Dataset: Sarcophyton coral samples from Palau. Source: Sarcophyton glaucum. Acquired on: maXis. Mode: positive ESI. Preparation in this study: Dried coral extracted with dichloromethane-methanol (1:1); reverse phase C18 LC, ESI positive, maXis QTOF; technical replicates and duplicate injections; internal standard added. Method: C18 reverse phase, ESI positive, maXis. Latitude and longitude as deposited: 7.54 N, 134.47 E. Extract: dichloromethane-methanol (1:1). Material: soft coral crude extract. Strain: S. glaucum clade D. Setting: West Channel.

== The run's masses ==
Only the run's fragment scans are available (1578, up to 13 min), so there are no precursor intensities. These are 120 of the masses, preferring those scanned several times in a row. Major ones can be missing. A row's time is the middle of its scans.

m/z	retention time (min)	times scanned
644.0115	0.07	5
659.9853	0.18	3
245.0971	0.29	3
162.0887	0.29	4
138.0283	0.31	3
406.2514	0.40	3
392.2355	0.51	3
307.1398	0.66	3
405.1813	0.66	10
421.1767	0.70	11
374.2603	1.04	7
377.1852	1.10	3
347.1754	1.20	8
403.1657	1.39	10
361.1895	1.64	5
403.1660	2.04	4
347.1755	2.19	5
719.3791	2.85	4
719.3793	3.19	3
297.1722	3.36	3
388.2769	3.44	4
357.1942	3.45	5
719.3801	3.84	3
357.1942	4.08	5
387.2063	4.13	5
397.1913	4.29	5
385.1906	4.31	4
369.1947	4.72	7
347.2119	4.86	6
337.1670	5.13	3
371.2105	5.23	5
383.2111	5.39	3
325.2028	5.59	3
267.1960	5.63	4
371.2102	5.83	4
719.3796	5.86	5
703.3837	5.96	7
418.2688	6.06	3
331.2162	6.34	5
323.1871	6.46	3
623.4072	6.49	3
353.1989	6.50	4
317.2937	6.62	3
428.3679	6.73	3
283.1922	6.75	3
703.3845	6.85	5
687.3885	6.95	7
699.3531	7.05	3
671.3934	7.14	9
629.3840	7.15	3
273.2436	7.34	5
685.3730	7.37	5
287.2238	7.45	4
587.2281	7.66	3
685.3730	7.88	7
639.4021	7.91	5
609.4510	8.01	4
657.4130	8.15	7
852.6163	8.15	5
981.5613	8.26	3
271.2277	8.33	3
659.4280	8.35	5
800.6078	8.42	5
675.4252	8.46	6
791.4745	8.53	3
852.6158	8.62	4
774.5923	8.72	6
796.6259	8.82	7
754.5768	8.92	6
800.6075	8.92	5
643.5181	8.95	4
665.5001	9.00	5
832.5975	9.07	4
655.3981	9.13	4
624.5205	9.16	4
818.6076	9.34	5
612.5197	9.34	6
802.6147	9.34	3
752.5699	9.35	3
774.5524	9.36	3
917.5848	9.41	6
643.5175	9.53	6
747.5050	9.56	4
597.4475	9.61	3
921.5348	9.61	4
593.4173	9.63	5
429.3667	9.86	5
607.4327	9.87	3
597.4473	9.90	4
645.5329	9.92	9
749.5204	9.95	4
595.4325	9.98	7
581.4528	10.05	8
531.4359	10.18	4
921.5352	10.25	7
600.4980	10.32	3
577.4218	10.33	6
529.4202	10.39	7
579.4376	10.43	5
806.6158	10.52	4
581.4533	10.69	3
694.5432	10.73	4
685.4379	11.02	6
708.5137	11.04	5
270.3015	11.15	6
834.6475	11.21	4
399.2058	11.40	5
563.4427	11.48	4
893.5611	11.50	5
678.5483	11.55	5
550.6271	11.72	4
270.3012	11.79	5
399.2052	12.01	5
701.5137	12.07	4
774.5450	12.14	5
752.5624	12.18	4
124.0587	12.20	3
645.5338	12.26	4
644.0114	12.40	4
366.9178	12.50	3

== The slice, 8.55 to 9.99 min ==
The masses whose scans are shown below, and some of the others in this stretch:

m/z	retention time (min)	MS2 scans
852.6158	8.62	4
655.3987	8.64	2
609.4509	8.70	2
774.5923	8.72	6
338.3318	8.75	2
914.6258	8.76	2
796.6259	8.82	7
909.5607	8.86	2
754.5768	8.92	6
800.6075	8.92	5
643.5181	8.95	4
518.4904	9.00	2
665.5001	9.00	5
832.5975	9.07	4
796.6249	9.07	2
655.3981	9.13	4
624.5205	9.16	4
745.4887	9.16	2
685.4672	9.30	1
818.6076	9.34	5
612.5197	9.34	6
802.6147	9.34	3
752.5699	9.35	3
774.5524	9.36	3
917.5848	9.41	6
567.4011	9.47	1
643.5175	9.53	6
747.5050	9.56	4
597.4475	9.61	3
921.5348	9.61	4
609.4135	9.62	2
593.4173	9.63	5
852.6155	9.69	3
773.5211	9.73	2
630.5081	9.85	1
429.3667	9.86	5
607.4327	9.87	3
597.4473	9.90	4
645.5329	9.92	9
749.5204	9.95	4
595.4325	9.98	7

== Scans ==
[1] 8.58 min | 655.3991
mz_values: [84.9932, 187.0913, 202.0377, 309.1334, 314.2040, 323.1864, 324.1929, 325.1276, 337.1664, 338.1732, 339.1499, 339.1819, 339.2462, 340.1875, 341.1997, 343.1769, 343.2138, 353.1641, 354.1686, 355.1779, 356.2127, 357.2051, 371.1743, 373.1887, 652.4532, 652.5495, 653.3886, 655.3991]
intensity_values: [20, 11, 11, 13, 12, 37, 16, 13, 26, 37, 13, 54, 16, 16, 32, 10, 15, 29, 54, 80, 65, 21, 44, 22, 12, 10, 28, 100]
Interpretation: Ion formula probably C40H56NaO6+. The call may need more than this one scan.

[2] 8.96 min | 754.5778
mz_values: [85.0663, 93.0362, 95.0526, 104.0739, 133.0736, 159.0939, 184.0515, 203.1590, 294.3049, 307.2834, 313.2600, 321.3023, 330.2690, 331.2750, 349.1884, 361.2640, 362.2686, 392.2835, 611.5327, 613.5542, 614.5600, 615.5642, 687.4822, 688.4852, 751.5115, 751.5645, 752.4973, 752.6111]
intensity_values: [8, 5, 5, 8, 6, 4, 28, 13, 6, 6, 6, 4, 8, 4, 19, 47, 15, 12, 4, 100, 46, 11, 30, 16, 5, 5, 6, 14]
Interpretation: Tentatively the lipid PE O-38:4 (C43H80NO7P, [M+H]+).

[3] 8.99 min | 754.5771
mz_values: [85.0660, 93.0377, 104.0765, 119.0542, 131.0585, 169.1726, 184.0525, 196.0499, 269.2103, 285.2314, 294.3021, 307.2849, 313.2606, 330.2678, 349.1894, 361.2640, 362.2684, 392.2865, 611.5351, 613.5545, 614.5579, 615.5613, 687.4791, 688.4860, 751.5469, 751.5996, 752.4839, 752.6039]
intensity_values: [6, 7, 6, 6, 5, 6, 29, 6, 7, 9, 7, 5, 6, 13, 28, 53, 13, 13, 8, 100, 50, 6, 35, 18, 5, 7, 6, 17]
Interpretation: Tentatively the lipid PE O-38:4 (C43H80NO7P, [M+H]+).

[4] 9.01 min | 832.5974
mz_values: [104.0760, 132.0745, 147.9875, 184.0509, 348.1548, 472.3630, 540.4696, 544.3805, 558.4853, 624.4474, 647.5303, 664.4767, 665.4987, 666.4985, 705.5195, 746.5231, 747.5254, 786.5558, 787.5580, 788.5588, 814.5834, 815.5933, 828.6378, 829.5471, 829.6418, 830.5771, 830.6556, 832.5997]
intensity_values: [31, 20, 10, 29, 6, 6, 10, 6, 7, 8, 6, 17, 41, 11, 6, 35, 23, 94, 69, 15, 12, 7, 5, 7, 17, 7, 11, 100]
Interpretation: Losses from the precursor: H2O to 814.5834, C2H6O to 786.5558. Formula: undetermined. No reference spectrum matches.

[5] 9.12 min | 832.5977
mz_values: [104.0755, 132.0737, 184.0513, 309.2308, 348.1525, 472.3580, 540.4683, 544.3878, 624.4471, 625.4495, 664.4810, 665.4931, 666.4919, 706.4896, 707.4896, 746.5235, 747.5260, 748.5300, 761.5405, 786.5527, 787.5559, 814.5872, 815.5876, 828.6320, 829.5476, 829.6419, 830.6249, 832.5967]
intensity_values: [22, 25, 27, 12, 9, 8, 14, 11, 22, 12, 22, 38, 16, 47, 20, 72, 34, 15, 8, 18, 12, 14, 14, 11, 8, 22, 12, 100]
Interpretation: Losses from the precursor: H2O to 814.5872, C2H6O to 786.5527. Formula: undetermined. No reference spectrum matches.

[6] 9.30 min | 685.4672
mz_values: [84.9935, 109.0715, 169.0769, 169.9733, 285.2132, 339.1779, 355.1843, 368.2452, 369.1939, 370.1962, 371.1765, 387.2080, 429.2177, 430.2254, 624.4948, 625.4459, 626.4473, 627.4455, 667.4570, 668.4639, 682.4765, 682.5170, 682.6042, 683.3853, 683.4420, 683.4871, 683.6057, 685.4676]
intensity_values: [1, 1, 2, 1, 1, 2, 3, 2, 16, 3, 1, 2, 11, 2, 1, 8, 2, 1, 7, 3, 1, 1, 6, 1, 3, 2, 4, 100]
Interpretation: Losses from the precursor: H2O to 667.4570, C2H4O2 to 625.4459. Formula: undetermined. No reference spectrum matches.

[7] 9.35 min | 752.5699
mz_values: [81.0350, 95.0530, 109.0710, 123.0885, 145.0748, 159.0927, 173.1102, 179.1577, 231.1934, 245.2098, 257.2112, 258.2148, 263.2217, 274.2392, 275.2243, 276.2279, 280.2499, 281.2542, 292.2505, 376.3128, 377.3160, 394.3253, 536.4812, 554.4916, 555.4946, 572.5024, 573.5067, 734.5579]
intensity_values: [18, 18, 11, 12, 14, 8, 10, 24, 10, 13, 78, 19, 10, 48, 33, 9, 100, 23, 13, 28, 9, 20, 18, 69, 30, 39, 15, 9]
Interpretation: Ion formula probably C43H78NO9+. Another ion of the same compound would help confirm this.

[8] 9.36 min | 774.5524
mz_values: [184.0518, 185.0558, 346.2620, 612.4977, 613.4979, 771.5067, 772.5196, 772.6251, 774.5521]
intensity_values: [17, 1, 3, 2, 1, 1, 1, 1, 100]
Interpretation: Probably HexCer 37:4;O3, C43H77NO9, as [M+Na]+. A better scan would help confirm this.
Peaks: 184.0518 C12H8O2+• | 774.5521 C43H77NNaO9+ precursor

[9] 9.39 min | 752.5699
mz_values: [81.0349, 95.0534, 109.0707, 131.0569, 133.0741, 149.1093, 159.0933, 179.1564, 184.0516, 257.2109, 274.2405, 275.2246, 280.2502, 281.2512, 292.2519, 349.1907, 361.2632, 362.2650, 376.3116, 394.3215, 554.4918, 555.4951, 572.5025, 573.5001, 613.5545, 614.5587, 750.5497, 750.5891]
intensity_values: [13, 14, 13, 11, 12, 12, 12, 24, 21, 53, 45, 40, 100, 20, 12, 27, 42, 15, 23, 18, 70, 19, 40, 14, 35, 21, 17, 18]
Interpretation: Comes out with scan 8, and together they fit one molecule, C43H77NO9, as [M+Na]+ there and [M+H]+ here. The ion is then C43H78NO9+.

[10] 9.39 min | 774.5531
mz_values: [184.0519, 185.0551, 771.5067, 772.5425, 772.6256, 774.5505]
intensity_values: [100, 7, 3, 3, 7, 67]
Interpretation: Tentatively the lipid HexCer 37:4;O3 (C43H77NO9, [M+Na]+). A better scan would help confirm this.
Peaks: 184.0519 C12H8O2+• | 774.5505 C43H77NNaO9+ precursor

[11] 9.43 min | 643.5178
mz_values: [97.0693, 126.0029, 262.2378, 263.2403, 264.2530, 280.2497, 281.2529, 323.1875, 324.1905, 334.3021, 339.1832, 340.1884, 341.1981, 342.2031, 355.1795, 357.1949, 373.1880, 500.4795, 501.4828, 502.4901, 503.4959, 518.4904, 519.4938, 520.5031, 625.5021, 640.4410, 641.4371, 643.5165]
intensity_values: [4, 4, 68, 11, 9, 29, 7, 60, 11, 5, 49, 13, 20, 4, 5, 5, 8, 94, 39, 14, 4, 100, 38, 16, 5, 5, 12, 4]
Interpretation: Ion formula probably C36H72N2O5P+. Another ion of the same compound would help confirm this.

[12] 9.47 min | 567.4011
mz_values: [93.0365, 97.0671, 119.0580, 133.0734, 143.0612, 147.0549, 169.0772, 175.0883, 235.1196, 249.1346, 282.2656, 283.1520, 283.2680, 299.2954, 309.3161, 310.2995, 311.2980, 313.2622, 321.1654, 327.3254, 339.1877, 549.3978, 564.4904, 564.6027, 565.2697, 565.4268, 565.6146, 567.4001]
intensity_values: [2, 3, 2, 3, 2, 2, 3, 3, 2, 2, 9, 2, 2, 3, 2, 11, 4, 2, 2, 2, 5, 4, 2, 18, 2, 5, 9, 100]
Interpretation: Low-mass fragments fit 147.0549 C8H7N2O+. Formula: undetermined. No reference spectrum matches.

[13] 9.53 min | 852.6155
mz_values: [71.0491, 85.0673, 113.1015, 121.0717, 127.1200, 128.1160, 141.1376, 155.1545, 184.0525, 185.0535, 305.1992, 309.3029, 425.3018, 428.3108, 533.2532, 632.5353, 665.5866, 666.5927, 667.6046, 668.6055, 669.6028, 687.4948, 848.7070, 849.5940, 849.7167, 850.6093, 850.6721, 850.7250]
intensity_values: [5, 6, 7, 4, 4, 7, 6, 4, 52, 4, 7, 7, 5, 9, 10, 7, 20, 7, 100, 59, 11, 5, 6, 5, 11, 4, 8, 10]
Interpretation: Ion formula probably C48H87NO9P+.
Peaks: 71.0491 C4H7O+ | 425.3018 C21H46O6P+ | 667.6046 C45H79O3+ | 669.6028 C41H81O6+ | 687.4948 C38H72O8P+

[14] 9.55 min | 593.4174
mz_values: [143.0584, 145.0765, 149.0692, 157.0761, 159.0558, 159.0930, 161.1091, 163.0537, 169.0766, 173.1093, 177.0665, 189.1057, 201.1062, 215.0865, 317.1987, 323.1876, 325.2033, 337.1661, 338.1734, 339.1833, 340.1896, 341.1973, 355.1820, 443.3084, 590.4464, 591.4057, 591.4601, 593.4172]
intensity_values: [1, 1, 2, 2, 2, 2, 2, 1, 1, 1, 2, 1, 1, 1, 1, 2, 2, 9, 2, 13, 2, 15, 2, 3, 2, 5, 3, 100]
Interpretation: Low-mass fragments fit 169.0766 C11H9N2+, 145.0765 C9H9N2+. Formula: undetermined. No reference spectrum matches.

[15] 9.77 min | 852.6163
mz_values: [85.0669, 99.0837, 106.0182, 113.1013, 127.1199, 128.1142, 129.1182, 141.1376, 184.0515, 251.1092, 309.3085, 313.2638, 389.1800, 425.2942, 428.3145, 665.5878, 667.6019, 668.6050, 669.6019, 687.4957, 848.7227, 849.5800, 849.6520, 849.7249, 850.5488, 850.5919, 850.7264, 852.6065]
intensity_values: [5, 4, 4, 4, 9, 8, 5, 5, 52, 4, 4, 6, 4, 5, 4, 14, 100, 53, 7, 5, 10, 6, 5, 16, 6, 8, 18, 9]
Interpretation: Ion formula probably C48H87NO9P+.
Peaks: 665.5878 C45H77O3+ | 667.6019 C45H79O3+ | 669.6019 C41H81O6+ | 687.4957 C38H72O8P+ | 852.6065 C48H87NO9P+ precursor

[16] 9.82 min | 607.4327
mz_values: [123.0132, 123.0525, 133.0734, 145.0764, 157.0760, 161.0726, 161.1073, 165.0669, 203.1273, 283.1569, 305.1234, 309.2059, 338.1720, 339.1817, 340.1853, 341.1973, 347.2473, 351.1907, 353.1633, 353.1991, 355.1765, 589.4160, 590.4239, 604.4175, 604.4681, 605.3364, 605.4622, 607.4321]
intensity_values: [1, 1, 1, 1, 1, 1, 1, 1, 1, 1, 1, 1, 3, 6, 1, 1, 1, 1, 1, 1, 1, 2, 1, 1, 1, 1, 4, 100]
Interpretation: Low-mass fragments fit 161.1073 C10H13N2+, 145.0764 C9H9N2+. Formula: undetermined. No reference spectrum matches.

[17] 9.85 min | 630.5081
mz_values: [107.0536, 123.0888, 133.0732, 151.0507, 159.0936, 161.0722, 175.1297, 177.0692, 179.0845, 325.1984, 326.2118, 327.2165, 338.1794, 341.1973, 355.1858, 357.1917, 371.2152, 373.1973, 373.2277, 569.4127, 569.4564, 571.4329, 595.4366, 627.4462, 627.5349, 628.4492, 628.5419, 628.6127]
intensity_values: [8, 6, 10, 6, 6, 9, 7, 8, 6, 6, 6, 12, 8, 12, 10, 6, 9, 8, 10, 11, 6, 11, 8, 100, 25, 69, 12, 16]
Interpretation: Losses from the precursor: C3H9N to 571.4329. Formula: undetermined. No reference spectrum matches.

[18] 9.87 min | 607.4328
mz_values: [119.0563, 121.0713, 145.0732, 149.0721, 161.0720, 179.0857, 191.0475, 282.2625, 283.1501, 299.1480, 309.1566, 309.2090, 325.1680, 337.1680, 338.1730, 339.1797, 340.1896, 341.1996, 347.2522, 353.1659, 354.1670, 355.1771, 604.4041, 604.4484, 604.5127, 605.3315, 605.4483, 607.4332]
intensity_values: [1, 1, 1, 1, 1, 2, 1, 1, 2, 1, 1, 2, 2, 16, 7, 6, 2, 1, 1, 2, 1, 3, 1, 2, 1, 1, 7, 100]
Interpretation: Formula: undetermined. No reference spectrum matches.

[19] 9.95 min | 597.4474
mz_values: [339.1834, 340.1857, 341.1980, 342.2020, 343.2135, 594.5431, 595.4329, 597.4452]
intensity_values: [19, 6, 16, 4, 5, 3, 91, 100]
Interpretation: Candidate ion formulas, none certain: C33H61N2O7+, score 0.73. The first would be C33H60N2O7 as [M+H]+. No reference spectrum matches.

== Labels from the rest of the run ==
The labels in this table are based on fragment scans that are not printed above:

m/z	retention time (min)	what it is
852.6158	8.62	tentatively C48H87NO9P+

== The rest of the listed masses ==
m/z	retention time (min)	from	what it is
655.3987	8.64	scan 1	tentatively C40H56NaO6+
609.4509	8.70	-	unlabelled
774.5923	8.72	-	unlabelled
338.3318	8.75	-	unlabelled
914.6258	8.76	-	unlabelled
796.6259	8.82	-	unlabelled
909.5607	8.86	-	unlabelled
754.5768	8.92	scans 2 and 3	tentatively PE O-38:4, C43H80NO7P [M+H]+
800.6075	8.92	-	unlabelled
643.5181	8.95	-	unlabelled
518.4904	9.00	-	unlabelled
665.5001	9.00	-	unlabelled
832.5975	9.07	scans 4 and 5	unlabelled
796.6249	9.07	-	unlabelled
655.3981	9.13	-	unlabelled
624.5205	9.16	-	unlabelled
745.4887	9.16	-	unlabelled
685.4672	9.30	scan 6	unlabelled
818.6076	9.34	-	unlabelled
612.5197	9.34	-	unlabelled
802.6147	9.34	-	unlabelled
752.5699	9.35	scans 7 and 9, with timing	probably [M+H]+ of the molecule that gives 774.5524 (likely HexCer 37:4;O3)
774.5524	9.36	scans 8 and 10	likely HexCer 37:4;O3, C43H77NO9 [M+Na]+
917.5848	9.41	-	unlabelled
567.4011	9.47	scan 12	unlabelled
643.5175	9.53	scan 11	tentatively C36H72N2O5P+
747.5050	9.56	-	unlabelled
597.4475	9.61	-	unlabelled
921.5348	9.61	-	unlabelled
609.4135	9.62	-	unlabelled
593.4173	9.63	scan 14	unlabelled
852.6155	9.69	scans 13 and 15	tentatively C48H87NO9P+
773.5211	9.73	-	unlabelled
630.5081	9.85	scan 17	unlabelled
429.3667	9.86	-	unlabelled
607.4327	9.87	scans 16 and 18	unlabelled
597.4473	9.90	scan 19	unlabelled
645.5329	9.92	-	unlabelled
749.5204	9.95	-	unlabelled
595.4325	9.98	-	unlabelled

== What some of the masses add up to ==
- At 9.36 min, 2 masses probably come from one molecule, likely HexCer 37:4;O3 (C43H77NO9): 774.5524 [M+Na]+ and 752.5699 [M+H]+.